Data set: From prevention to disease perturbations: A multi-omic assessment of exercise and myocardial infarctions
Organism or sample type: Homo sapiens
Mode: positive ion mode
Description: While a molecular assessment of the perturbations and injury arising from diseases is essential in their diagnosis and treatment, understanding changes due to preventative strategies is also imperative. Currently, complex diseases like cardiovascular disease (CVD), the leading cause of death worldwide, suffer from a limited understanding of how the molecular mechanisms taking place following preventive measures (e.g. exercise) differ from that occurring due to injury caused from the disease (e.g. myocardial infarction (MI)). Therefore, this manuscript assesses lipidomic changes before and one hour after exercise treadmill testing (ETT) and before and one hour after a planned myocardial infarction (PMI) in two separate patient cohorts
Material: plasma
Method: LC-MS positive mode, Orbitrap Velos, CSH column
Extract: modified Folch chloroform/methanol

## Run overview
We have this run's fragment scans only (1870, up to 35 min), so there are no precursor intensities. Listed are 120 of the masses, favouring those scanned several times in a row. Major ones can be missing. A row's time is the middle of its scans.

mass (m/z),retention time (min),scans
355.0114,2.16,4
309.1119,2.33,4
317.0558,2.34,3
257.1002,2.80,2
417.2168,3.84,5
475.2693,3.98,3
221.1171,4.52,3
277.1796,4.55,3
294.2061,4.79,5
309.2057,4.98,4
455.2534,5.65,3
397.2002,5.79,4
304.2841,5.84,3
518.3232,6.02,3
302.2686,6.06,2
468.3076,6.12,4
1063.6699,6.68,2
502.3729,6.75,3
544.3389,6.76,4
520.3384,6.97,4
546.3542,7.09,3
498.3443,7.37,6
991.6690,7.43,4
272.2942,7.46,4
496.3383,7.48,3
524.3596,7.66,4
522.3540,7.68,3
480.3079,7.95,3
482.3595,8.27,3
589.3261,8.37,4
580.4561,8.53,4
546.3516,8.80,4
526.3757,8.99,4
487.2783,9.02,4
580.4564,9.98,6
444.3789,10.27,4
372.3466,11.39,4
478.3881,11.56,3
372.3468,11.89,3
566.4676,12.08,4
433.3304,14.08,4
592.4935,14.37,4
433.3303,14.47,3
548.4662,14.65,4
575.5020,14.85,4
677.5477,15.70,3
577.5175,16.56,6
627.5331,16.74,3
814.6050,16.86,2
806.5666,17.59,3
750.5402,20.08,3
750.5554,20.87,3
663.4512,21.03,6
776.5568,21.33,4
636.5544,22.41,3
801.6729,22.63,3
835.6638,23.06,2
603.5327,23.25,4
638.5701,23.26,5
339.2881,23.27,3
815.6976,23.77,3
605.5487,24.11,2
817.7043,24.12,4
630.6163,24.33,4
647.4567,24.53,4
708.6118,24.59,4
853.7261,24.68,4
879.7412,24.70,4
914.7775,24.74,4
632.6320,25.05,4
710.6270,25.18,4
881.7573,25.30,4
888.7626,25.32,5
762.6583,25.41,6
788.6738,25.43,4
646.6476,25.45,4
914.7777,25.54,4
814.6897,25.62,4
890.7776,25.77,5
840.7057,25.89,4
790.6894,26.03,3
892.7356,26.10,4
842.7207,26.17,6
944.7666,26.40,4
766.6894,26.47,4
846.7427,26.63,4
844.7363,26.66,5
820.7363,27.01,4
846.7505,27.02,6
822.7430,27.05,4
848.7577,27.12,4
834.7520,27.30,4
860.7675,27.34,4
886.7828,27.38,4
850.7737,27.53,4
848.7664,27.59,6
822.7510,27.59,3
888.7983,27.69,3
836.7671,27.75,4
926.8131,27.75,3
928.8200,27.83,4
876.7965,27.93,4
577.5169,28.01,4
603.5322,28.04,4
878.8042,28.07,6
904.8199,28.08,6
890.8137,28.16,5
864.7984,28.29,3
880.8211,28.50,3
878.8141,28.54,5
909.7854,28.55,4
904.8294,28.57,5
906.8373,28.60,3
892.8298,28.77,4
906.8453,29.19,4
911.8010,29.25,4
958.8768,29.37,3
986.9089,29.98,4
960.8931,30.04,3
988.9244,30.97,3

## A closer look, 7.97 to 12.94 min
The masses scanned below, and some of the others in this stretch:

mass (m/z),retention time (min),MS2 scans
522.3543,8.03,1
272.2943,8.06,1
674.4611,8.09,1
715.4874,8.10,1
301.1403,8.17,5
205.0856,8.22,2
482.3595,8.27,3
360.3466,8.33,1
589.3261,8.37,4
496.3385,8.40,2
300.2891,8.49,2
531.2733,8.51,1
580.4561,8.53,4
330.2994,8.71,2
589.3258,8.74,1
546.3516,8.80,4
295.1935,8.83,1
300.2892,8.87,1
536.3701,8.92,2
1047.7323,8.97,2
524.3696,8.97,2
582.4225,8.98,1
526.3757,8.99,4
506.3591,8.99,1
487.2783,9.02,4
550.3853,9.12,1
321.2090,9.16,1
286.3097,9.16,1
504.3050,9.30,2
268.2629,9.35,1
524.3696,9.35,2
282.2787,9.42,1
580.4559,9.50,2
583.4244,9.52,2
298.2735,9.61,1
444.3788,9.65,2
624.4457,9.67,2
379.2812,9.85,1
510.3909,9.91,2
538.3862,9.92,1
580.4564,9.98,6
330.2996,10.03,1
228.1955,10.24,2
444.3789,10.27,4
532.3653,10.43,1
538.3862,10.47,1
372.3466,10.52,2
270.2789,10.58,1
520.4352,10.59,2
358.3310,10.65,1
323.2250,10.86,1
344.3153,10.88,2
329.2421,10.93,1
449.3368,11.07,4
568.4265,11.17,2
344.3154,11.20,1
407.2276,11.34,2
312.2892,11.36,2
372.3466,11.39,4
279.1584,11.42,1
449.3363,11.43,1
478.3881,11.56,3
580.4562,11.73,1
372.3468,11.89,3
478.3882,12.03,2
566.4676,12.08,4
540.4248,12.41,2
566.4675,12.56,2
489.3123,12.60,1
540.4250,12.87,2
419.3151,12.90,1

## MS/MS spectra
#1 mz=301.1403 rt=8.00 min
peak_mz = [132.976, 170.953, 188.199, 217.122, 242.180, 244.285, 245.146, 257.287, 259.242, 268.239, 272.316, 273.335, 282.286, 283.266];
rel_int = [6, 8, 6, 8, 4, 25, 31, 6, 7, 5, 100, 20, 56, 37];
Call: Ion formula probably C16H22NaO4+. This ion alone may not settle the call.

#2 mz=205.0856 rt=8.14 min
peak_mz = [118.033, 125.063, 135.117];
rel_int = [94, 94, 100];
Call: Composition C12H13O3+; not identified further. This scan alone may not settle the call.

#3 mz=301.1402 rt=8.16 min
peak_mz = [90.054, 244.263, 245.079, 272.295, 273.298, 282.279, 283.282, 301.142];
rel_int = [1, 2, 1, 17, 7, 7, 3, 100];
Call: Ion formula probably C16H22NaO4+. This ion alone may not settle the call.

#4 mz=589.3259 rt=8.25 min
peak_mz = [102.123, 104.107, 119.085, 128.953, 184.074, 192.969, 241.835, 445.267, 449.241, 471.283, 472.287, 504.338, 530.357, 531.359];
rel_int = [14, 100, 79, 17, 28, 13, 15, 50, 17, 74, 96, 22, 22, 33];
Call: Fragments with one fitting formula: 119.085 C9H11+, 104.107 C5H14NO+.

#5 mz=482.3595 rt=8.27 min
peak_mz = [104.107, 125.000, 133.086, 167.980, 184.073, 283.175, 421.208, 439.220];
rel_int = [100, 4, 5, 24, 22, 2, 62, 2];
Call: Likely the lipid LPC O-16:0 (C24H52NO6P, [M+H]+).
Peaks:
104.107 = C5H14NO+
184.073 = C5H15NO4P+

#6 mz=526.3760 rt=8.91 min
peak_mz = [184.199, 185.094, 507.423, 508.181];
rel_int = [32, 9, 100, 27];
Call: Composition C26H55NO7P+; not identified further. The selected precursor is its M+2 isotope peak.

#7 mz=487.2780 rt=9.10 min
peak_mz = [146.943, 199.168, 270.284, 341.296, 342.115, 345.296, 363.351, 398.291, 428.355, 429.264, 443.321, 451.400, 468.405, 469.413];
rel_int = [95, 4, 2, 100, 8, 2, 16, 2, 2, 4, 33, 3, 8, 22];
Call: Ion formula probably C23H45NaO7P+. This scan alone may not settle the call.

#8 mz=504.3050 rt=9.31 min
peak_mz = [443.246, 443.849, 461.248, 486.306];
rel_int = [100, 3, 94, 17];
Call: Composition C23H48NNaO7P+; not identified further. This scan alone may not settle the call. Much of the strong signal is not assigned to this ion.

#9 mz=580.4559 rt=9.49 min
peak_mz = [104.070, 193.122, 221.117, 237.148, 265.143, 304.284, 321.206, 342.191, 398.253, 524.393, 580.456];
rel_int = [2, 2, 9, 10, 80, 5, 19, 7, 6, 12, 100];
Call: Ion formula probably C34H62NO6+. This scan alone may not settle the call.
Peaks:
221.117 = C13H17O3+
237.148 = C14H21O3+
265.143 = C15H21O4+
304.284 = C17H38NO3+
321.206 = C19H29O4+
342.191 = C17H28NO6+
398.253 = C21H36NO6+ (loss of C13H26)
524.393 = C30H54NO6+ (loss of C4H8)
580.456 = C34H62NO6+ precursor

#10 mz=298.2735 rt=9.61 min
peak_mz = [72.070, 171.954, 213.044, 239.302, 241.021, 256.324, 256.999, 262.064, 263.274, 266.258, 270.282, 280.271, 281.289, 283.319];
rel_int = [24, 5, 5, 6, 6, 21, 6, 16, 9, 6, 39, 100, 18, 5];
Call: Ion formula probably C18H36NO2+.

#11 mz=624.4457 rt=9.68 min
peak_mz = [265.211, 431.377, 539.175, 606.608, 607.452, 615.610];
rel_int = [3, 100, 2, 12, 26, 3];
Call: Ion formula probably C35H62NO8+. This scan alone may not settle the call.
Peaks:
431.377 = C28H49NO2+•

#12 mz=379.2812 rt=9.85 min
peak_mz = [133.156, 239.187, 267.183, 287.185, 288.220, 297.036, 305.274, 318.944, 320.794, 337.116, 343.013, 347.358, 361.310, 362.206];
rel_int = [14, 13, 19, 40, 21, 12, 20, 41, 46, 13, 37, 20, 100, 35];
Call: Composition C21H40NaO4+; not identified further. This ion alone may not settle the call. Much of the strong signal is not assigned to this ion.

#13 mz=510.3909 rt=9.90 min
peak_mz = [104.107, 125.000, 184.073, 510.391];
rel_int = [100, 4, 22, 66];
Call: Likely the lipid LPC O-18:0 (C26H56NO6P, [M+H]+).
Peaks:
104.107 = C5H14NO+
184.073 = C5H15NO4P+
510.391 = C26H57NO6P+ precursor

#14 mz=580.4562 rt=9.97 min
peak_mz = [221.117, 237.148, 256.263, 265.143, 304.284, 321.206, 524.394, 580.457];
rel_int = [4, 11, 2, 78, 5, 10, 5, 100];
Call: Ion formula probably C34H62NO6+. This scan alone may not settle the call.
Peaks:
221.117 = C13H17O3+
237.148 = C14H21O3+
265.143 = C15H21O4+
304.284 = C17H38NO3+
321.206 = C19H29O4+
524.394 = C30H54NO6+ (loss of C4H8)
580.457 = C34H62NO6+ precursor

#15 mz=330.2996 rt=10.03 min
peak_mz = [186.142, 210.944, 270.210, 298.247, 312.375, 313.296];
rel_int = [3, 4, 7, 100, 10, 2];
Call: Ion formula probably C19H40NO3+. Much of the strong signal is not assigned to this ion.

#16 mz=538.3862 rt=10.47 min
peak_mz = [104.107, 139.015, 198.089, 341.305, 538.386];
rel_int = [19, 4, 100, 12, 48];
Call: C27H57NO7P+; most likely C27H56NO7P as [M+H]+. No structure assigned.
Candidates, with the chance of each:
CCCCCCCCCCCCCCCCOCC(COP(=O)([O-])OCCC[N+](C)(C)C)OC(C)=O as [M+H]+ (0.07)
CCCCCCCCCCCCCCCCOCC(COP(=O)(OC)OCC[N+](C)(C)C)OC(C)=O as [M]+ (0.04)
CCCCCCCCCCCCCCCCCC(=O)OCC(O)COP(=O)([O-])OCCC[N+](C)(C)C as [M+H]+ (0.04)
something else (0.85)
Peaks:
104.107 = C5H14NO+
198.089 = C6H17NO4P+
341.305 = C21H41O3+ (loss of C6H16NO4P)
538.386 = C27H57NO7P+ precursor

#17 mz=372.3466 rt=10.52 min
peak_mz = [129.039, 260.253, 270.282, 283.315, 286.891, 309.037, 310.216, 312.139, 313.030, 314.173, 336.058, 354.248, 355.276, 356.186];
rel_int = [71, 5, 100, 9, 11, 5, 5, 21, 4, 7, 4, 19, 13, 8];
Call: Ion formula probably C22H46NO3+.

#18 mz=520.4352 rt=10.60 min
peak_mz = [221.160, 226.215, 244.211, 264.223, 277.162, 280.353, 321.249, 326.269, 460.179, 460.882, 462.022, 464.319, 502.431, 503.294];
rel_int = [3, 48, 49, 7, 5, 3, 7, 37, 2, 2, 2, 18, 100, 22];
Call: Ion formula probably C32H58NO4+.

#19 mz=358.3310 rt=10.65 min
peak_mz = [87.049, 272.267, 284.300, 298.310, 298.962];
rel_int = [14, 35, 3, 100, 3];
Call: Ion formula probably C21H44NO3+.
Peaks:
298.310 = C19H40NO+ (loss of C2H4O2)

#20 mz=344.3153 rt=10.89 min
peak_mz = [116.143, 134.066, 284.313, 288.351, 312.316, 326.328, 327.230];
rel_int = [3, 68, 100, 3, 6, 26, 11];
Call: Ion formula probably C20H42NO3+.

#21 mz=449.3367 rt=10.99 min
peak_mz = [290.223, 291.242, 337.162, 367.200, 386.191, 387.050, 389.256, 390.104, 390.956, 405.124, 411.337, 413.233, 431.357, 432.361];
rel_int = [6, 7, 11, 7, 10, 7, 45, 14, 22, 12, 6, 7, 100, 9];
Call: Ion formula probably C26H45N2O4+. This scan alone may not settle the call. Much of the strong signal is not assigned to this ion.

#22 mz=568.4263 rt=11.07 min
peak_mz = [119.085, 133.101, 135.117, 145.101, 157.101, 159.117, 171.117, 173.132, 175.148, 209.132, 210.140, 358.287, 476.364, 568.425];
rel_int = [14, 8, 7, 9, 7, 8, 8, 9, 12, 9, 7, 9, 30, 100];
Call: Fragments with one fitting formula: 173.132 C13H17+, 171.117 C13H15+, 159.117 C12H15+, 157.101 C12H13+, 145.101 C11H13+, 135.117 C10H15+, 133.101 C10H13+, 119.085 C9H11+. Ranked ion formulas (unconfirmed): C36H59NO2P+ 0.44.

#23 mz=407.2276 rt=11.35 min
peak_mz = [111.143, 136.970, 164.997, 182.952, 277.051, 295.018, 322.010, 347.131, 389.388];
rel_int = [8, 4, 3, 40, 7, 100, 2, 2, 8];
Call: Composition C20H39O4S2+; not identified further. This scan alone may not settle the call. Much of the strong signal is not assigned to this ion.

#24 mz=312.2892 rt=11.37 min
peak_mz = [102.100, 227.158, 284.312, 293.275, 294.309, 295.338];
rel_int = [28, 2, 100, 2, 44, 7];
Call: Composition C19H38NO2+; not identified further. This scan alone may not settle the call. Much of the strong signal is not assigned to this ion.

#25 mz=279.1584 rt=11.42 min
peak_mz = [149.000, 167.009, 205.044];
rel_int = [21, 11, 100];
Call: Composition C16H23O4+; not identified further. This scan alone may not settle the call. Much of the strong signal is not assigned to this ion.

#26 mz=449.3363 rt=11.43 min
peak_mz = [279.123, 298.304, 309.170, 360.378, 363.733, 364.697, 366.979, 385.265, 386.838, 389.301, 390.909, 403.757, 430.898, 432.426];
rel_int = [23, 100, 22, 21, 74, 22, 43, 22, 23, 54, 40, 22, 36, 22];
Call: Ion formula probably C26H45N2O4+. This scan alone may not settle the call. Much of the strong signal is not assigned to this ion.

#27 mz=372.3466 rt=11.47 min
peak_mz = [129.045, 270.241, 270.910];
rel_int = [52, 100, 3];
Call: Ion formula probably C22H46NO3+.

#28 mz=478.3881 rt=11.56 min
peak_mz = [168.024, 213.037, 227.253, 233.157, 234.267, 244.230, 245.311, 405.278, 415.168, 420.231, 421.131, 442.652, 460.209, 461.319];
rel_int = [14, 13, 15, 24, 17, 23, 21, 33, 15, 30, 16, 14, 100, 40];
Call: Ion formula probably C29H52NO4+. Much of the strong signal is not assigned to this ion.

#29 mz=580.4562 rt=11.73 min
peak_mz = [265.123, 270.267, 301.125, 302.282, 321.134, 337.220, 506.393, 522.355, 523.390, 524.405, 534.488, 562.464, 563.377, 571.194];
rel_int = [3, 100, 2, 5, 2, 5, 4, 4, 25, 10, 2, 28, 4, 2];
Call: Composition C34H62NO6+; not identified further. This scan alone may not settle the call. Much of the strong signal is not assigned to this ion.

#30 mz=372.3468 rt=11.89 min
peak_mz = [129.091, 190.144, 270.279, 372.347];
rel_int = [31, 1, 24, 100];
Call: Ion formula probably C22H46NO3+. This scan alone may not settle the call.
Peaks:
129.091 = C7H13O2+
270.279 = C17H36NO+ (loss of C5H10O2)
372.347 = C22H46NO3+ precursor

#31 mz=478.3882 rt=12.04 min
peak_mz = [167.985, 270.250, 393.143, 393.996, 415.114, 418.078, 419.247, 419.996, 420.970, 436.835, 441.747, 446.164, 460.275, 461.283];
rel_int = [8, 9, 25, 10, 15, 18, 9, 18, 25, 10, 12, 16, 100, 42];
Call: Ion formula probably C29H52NO4+. This scan alone may not settle the call. Much of the strong signal is not assigned to this ion.

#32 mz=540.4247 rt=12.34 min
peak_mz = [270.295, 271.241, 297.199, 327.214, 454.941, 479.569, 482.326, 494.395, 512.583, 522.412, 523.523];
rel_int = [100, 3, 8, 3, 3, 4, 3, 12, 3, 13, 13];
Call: Ion formula probably C31H58NO6+. This scan alone may not settle the call. Much of the strong signal is not assigned to this ion.

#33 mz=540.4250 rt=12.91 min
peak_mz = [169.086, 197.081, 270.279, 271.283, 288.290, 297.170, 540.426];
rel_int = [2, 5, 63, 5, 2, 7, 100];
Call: Ion formula probably C31H58NO6+. This scan alone may not settle the call.
Peaks:
197.081 = C10H13O4+
270.279 = C17H36NO+
297.170 = C16H25O5+
540.426 = C31H58NO6+ precursor

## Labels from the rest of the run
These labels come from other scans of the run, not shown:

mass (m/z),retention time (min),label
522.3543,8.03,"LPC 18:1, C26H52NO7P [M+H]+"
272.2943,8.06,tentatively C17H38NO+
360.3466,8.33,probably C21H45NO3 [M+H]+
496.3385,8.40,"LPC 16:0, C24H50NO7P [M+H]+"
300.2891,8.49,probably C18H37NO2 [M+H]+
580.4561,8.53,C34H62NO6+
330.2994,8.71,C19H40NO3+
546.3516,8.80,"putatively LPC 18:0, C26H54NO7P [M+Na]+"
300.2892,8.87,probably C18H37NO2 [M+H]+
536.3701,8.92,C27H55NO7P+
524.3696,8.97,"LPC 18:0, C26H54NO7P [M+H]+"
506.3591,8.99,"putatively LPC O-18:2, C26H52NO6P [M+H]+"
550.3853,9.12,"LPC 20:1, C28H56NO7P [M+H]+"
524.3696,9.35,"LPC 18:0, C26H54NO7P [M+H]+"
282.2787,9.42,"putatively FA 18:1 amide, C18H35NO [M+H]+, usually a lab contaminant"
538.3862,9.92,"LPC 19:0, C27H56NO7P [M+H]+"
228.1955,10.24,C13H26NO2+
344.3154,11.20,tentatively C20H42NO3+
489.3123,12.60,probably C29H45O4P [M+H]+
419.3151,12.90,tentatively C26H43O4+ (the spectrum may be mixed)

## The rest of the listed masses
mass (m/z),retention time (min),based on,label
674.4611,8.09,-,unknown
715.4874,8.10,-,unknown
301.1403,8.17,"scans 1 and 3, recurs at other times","tentatively C16H22NaO4+ (perhaps background, or a peak's tail)"
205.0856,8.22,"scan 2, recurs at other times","probably C12H13O3+ (perhaps background, or a peak's tail)"
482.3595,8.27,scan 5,"likely LPC O-16:0, C24H52NO6P [M+H]+"
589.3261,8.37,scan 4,unknown
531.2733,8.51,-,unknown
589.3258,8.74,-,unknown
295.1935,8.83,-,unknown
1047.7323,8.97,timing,probably [2M+H]+ of the molecule that gives 524.3696 (LPC 18:0)
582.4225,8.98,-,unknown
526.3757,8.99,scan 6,perhaps an isotope peak of C26H55NO7P+
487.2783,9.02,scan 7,tentatively C23H45NaO7P+
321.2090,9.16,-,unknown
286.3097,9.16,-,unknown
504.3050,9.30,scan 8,probably C23H48NNaO7P+ (the spectrum may be mixed)
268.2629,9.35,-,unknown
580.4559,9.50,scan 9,tentatively C34H62NO6+
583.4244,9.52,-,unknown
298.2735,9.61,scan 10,tentatively C18H36NO2+
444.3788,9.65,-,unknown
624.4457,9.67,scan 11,tentatively C35H62NO8+
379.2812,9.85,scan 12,probably C21H40NaO4+ (the spectrum may be mixed)
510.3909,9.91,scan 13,"likely LPC O-18:0, C26H56NO6P [M+H]+"
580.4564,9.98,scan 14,tentatively C34H62NO6+
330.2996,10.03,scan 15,tentatively C19H40NO3+ (the spectrum may be mixed)
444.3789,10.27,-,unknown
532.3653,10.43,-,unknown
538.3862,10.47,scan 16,probably C27H56NO7P [M+H]+
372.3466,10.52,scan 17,tentatively C22H46NO3+
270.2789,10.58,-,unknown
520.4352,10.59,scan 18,tentatively C32H58NO4+
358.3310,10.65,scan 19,tentatively C21H44NO3+
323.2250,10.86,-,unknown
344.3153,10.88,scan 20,tentatively C20H42NO3+
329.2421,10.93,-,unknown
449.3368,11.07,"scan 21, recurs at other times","tentatively C26H45N2O4+ (the spectrum may be mixed) (perhaps background, or a peak's tail)"
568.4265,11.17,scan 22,unknown
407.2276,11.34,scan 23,probably C20H39O4S2+ (the spectrum may be mixed)
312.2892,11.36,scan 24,probably C19H38NO2+ (the spectrum may be mixed)
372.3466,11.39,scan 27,tentatively C22H46NO3+
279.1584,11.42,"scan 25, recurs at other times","probably C16H23O4+ (the spectrum may be mixed) (perhaps background, or a peak's tail)"
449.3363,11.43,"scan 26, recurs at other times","tentatively C26H45N2O4+ (the spectrum may be mixed) (perhaps background, or a peak's tail)"
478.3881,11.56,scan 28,tentatively C29H52NO4+ (the spectrum may be mixed)
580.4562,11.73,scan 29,probably C34H62NO6+ (the spectrum may be mixed)
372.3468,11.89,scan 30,tentatively C22H46NO3+
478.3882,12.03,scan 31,tentatively C29H52NO4+ (the spectrum may be mixed)
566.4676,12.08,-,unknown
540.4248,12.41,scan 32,tentatively C31H58NO6+ (the spectrum may be mixed)
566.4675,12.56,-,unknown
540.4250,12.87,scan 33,tentatively C31H58NO6+

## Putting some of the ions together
- At 8.97 min, 2 masses probably come from one molecule, LPC 18:0 (C26H54NO7P): 524.3696 [M+H]+ and 1047.7323 [2M+H]+.